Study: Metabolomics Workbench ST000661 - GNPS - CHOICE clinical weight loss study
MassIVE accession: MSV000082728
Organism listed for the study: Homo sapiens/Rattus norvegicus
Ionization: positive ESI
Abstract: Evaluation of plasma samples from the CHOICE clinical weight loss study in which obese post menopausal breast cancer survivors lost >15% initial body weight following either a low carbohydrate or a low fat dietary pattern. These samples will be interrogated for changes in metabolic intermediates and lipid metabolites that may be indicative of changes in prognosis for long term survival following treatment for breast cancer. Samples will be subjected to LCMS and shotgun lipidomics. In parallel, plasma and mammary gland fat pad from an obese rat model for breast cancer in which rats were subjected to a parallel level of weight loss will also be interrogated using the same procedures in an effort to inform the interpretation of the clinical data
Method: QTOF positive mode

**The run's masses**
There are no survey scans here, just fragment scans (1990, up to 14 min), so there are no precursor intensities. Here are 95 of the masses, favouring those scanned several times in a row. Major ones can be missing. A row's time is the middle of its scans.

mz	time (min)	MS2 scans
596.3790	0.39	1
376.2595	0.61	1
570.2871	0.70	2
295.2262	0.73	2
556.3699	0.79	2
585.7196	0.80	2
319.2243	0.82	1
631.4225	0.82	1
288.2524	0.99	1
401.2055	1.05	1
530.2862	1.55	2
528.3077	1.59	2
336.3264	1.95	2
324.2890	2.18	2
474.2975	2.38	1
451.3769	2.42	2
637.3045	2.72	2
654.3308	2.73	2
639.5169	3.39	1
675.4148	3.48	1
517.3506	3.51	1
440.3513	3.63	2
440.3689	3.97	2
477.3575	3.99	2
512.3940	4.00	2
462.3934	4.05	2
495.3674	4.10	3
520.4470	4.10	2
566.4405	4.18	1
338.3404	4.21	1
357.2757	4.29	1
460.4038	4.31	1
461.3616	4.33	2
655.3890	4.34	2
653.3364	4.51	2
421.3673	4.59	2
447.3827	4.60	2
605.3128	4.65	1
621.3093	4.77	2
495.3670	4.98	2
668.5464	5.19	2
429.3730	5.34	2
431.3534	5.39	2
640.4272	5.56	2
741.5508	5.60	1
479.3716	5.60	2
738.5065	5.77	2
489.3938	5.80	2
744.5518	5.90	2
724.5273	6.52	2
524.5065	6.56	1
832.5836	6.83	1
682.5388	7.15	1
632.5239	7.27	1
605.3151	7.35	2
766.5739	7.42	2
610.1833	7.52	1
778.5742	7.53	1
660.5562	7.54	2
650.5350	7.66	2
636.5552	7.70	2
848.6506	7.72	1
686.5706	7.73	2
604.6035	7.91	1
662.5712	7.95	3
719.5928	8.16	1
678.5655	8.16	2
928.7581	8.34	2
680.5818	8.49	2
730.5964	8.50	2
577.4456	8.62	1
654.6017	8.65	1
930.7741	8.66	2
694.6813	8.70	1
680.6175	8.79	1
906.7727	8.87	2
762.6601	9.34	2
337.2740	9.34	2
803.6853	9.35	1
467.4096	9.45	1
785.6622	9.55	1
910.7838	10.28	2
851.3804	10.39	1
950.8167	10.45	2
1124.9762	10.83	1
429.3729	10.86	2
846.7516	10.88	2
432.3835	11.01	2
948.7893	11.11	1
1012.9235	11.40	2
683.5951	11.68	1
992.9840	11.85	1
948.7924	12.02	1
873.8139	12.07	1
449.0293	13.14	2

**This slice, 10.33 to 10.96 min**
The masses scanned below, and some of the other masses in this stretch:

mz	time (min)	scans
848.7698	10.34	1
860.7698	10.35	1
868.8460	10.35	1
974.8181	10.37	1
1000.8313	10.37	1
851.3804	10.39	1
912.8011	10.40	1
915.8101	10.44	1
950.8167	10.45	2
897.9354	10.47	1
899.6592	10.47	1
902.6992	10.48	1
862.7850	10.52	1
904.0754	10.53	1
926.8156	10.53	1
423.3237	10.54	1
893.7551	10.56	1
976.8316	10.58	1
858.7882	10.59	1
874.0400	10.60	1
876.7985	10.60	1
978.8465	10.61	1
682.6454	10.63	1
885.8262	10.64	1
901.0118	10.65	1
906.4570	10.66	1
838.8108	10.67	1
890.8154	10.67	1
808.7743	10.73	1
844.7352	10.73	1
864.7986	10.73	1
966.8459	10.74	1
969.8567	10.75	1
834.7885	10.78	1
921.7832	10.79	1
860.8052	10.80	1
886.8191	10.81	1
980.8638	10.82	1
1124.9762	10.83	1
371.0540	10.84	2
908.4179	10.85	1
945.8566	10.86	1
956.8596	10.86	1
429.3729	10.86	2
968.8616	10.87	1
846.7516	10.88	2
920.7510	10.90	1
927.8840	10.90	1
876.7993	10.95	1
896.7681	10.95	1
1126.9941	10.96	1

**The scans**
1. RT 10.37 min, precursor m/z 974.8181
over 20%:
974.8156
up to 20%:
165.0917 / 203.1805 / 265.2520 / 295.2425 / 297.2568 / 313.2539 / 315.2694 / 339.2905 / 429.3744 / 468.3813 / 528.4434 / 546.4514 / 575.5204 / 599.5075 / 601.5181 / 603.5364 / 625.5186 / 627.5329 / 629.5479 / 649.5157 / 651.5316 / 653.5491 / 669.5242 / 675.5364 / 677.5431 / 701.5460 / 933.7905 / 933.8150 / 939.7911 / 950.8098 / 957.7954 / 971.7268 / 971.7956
The ion is C63H108NO6+. Class: Glycerolipids.
Fragment ions:
- 165.0917 C10H13O2+
- 203.1805 C15H23+
- 265.2520 C18H33O+
- 295.2425 C22H31+
- 297.2568 C22H33+
- 313.2539 C22H33O+
- 315.2694 C22H35O+
- 339.2905 C21H39O3+
- 429.3744 C29H49O2+
- 546.4514 C34H60NO4+
- 575.5204 C41H67O+
- 601.5181 C39H69O4+
- 603.5364 C39H71O4+
- 625.5186 C41H69O4+
- 627.5329 C41H71O4+
- 629.5479 C41H73O4+
- 653.5491 C43H73O4+
- 675.5364 C45H71O4+
- 933.7905 C61H105O6+ (C2H3N lost)
- 957.7954 C63H105O6+ (NH3 lost)
- 974.8156 C63H108NO6+ precursor

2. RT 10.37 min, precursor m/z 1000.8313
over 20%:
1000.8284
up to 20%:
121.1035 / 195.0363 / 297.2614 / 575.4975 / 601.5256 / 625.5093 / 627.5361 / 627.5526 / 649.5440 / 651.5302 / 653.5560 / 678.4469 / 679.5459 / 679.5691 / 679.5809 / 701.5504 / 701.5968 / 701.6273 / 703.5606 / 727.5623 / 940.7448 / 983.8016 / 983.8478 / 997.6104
The ion is C65H110NO6+.

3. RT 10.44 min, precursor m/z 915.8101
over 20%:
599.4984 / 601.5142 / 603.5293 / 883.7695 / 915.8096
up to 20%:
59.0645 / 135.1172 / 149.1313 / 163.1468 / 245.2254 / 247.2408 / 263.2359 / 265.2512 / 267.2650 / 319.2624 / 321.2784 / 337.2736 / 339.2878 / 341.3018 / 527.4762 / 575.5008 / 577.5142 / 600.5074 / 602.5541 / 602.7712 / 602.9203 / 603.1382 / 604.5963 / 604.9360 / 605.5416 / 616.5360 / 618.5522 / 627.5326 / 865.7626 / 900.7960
Best ion formula, uncertain: C57H107N2O6+. Another ion of the same compound would help confirm this.
Fragment ions:
- 135.1172 C10H15+
- 245.2254 C18H29+
- 263.2359 C18H31O+
- 319.2624 C21H35O2+
- 321.2784 C21H37O2+
- 337.2736 C21H37O3+
- 527.4762 C31H63N2O4+
- 575.5008 C32H67N2O6+
- 577.5142 C32H69N2O6+
- 599.4984 C34H67N2O6+
- 601.5142 C34H69N2O6+
- 602.5541 C39H72NO3+
- 603.5293 C34H71N2O6+
- 915.8096 C57H107N2O6+ precursor

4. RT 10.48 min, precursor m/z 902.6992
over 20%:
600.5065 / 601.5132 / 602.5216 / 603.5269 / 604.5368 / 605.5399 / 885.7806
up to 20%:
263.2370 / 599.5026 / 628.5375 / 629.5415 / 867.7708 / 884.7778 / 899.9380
Tentatively the lipid PC O-46:7 (C54H96NO7P, [M+H]+). This spectrum alone may not be enough to confirm it.
Fragment ions:
- 263.2370 C18H31O+
- 599.5026 C39H67O4+

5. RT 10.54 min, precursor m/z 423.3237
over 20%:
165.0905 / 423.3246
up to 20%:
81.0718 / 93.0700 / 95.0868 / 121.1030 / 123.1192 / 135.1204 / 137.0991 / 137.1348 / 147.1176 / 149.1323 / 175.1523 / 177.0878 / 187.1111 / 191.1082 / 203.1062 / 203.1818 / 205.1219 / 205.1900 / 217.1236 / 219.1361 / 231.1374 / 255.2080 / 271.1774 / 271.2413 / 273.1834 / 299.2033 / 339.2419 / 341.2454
Best ion formula, uncertain: C29H43O2+. A better scan would help confirm this.
Structure candidates, most likely first:
- Vatiquinone, CC(C)=CCCC(C)=CCCC(C)=CCCC(C)(O)CCC1=C(C)C(=O)C(C)=C(C)C1=O as [M+H-H2O]+ 23%
- CC(C)=CCCC(C)=CC=CC(C)=CCCC1(C)CCc2c(C)c(O)c(C)c(C)c2O1 as [M+H]+ 7%
- none of these 70%
Fragment ions:
- 93.0700 C7H9+
- 147.1176 C11H15+
- 149.1323 C11H17+
- 165.0905 C10H13O2+
- 187.1111 C13H15O+
- 203.1062 C13H15O2+
- 205.1219 C13H17O2+
- 217.1236 C14H17O2+
- 231.1374 C15H19O2+ (C14H24 lost)
- 271.2413 C20H31+ (C9H12O2 lost)
- 423.3246 C29H43O2+ precursor

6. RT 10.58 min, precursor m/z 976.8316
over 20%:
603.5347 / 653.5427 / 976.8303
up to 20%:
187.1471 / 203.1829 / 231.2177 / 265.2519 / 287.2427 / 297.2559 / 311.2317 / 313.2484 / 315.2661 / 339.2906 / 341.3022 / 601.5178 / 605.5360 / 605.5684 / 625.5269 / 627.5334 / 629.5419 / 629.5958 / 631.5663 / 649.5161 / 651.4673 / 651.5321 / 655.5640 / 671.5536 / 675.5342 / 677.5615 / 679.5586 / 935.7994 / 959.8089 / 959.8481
The ion is C63H110NO6+. Class: Glycerolipids.
Fragment ions:
- 265.2519 C18H33O+
- 339.2906 C21H39O3+
- 601.5178 C39H69O4+
- 603.5347 C39H71O4+
- 605.5360 C38H71NO4+•
- 605.5684 C43H73O+
- 627.5334 C41H71O4+
- 629.5419 C40H71NO4+•
- 631.5663 C41H75O4+
- 651.5321 C43H71O4+
- 653.5427 C42H71NO4+•
- 655.5640 C43H75O4+
- 675.5342 C45H71O4+
- 677.5615 C41H75NO6+•
- 679.5586 C44H73NO4+•
- 935.7994 C60H105NO6+•
- 959.8089 C63H107O6+ (NH3 lost)
- 976.8303 C63H110NO6+ precursor

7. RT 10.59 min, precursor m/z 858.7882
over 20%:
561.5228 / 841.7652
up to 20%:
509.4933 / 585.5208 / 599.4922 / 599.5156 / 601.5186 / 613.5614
Likely formula C55H100O5 ([M+NH4]+, ion C55H104NO5+). Class: Glycerolipids.
Fragment ions:
- 509.4933 C33H65O3+
- 561.5228 C37H69O3+
- 601.5186 C39H69O4+
- 841.7652 C55H101O5+ (NH3 lost)

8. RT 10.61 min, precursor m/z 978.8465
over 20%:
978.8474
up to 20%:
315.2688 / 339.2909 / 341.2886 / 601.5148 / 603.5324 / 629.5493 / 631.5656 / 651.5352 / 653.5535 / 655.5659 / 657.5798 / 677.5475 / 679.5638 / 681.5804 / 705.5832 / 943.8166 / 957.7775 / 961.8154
The ion is C63H112NO6+. Class: Glycerolipids.
Fragment ions:
- 315.2688 C22H35O+
- 339.2909 C21H39O3+
- 603.5324 C39H71O4+
- 629.5493 C41H73O4+
- 631.5656 C41H75O4+
- 651.5352 C43H71O4+
- 653.5535 C43H73O4+
- 655.5659 C43H75O4+
- 657.5798 C43H77O4+
- 677.5475 C45H73O4+
- 679.5638 C45H75O4+
- 681.5804 C45H77O4+
- 705.5832 C47H77O4+
- 943.8166 C63H107O5+ (H2O + NH3 lost)
- 978.8474 C63H112NO6+ precursor

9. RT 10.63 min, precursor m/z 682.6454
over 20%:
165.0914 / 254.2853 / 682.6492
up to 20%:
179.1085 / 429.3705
Tentative formulas, best first: C46H84NO2+, score 0.27; C41H84N3O4+, score 0.15. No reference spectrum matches.

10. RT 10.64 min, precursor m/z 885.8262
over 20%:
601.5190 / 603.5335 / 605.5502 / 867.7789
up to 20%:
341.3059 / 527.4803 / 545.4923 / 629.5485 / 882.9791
Likely formula C58H108O5 ([M+H]+, ion C58H109O5+). Class: Glycerolipids.
Fragment ions:
- 341.3059 C21H41O3+
- 527.4803 C36H63O2+
- 545.4923 C36H65O3+
- 601.5190 C39H69O4+
- 603.5335 C39H71O4+
- 605.5502 C39H73O4+
- 629.5485 C41H73O4+

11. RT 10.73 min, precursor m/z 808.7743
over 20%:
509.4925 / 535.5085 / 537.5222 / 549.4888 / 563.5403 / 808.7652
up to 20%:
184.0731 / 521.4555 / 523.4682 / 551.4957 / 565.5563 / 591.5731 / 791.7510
Level 3: C51H98O5 | [M+NH4]+ | TG O-48:1 or isomer. Compound class: ether triacylglycerol.
Fragment ions:
- 509.4925 C33H65O3+
- 535.5085 C35H67O3+
- 537.5222 C35H69O3+
- 563.5403 C37H71O3+

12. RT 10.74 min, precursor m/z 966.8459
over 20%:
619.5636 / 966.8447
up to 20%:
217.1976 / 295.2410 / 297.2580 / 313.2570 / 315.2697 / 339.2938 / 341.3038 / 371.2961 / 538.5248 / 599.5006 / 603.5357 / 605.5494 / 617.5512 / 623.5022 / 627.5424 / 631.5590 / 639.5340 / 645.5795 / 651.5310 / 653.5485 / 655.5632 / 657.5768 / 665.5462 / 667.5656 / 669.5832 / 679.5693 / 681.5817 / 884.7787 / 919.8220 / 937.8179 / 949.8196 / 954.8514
[M+NH4]+ of TG 59:6, C62H108O6 (rule-based lipid annotation).
Fragment ions:
- 295.2410 C22H31+
- 297.2580 C22H33+
- 315.2697 C22H35O+
- 339.2938 C24H37N+•
- 341.3038 C21H41O3+
- 371.2961 C25H39O2+
- 603.5357 C39H71O4+
- 605.5494 C39H73O4+
- 617.5512 C40H73O4+
- 619.5636 C40H75O4+
- 623.5022 C41H67O4+
- 639.5340 C42H71O4+
- 645.5795 C42H77O4+
- 653.5485 C43H73O4+
- 667.5656 C44H75O4+
- 669.5832 C44H77O4+
- 679.5693 C45H75O4+
- 681.5817 C45H77O4+
- 949.8196 C62H109O6+ (NH3 lost)
- 966.8447 C62H112NO6+ precursor

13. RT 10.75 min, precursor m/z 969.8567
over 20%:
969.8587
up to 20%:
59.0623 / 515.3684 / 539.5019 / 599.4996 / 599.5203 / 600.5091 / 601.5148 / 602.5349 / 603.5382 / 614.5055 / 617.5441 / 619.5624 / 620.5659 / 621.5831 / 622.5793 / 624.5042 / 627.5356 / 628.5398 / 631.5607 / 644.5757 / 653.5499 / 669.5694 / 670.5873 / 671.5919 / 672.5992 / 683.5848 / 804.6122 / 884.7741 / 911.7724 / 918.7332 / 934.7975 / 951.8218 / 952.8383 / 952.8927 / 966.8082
Best ion formula, uncertain: C61H113N2O6+. Another ion of the same compound would help confirm this.
Fragment ions:
- 539.5019 C34H67O4+
- 599.4996 C34H67N2O6+
- 602.5349 C35H72NO6+
- 614.5055 C38H66N2O4+•
- 617.5441 C35H73N2O6+
- 619.5624 C35H75N2O6+
- 621.5831 C40H77O4+
- 622.5793 C39H76NO4+
- 627.5356 C41H71O4+
- 631.5607 C36H75N2O6+
- 644.5757 C42H76O4+•
- 669.5694 C43H75NO4+•
- 671.5919 C39H79N2O6+
- 683.5848 C44H77NO4+•
- 884.7741 C56H102NO6+ (C5H11N lost)
- 952.8383 C61H110NO6+ (NH3 lost)
- 969.8587 C61H113N2O6+ precursor

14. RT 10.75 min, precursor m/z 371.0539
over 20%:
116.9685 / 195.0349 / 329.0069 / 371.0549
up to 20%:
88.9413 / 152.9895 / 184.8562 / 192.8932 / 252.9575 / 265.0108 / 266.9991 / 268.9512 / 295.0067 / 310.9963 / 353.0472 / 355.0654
Likely metal adduct ion.

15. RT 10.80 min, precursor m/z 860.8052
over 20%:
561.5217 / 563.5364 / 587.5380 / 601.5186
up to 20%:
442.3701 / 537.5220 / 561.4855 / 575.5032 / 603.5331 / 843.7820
The ion is C55H106NO5+. A better scan would help confirm this.

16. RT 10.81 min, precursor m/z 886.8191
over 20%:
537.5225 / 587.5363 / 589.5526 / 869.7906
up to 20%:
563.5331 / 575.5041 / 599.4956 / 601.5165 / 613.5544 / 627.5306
Best ion formula, uncertain: C57H108NO5+. Another ion of the same compound would help confirm this.

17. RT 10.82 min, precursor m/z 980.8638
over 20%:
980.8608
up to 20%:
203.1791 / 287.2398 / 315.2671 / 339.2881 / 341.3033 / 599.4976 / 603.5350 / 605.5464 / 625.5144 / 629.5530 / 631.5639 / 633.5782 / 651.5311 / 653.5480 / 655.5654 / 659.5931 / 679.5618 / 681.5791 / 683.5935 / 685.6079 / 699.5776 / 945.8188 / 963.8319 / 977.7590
The ion is C63H114NO6+.

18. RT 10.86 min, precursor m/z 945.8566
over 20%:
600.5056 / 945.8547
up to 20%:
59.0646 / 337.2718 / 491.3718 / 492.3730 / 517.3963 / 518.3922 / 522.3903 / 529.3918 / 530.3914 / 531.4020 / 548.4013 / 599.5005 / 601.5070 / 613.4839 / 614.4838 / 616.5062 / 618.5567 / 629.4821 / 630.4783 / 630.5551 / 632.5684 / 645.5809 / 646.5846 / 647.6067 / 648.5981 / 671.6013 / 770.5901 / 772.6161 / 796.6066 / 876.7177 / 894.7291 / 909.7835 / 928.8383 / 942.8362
The ion is C59H113N2O6+. Another ion of the same compound would help confirm this.

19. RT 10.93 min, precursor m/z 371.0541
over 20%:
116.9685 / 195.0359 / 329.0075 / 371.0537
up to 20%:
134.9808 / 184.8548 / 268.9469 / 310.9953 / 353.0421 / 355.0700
Likely metal adduct ion.

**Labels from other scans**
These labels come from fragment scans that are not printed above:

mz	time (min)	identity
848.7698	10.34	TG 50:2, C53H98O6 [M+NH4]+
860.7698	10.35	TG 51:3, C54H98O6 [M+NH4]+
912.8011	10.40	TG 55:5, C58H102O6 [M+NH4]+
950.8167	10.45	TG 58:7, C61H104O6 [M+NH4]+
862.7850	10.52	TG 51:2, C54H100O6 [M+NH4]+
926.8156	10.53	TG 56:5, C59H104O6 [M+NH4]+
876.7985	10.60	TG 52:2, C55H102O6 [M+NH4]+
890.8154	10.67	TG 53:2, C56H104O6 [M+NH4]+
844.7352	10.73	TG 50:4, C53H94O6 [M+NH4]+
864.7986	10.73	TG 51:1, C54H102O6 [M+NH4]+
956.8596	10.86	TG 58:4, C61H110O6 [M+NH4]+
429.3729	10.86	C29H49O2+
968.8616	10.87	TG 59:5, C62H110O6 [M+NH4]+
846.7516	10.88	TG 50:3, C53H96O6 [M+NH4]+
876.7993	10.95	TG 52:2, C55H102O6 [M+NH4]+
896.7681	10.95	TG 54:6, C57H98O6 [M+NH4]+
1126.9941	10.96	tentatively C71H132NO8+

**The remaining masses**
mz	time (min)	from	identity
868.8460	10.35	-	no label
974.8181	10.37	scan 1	C63H108NO6+
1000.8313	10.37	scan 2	probably C65H110NO6+
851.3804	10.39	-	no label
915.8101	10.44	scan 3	tentatively C57H107N2O6+
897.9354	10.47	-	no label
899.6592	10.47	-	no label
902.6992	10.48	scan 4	tentatively PC O-46:7, C54H96NO7P [M+H]+
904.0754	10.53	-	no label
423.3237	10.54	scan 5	tentatively C29H43O2+
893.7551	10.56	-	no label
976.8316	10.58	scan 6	C63H110NO6+
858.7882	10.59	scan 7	probably C55H100O5 [M+NH4]+
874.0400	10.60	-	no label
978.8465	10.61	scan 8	C63H112NO6+
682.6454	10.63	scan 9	no label
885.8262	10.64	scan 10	probably C58H108O5 [M+H]+
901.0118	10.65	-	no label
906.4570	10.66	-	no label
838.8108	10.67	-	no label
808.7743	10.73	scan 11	tentatively TG O-48:1 or an isomer, C51H98O5 [M+NH4]+
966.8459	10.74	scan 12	TG 59:6, C62H108O6 [M+NH4]+
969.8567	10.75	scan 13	tentatively C61H113N2O6+
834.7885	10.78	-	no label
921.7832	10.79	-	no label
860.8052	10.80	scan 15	probably C55H106NO5+
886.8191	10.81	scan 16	tentatively C57H108NO5+
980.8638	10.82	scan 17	probably C63H114NO6+
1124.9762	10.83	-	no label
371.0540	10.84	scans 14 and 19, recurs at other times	probably a metal adduct ion (perhaps background, or a peak's tail)
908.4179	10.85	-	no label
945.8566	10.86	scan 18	probably C59H113N2O6+
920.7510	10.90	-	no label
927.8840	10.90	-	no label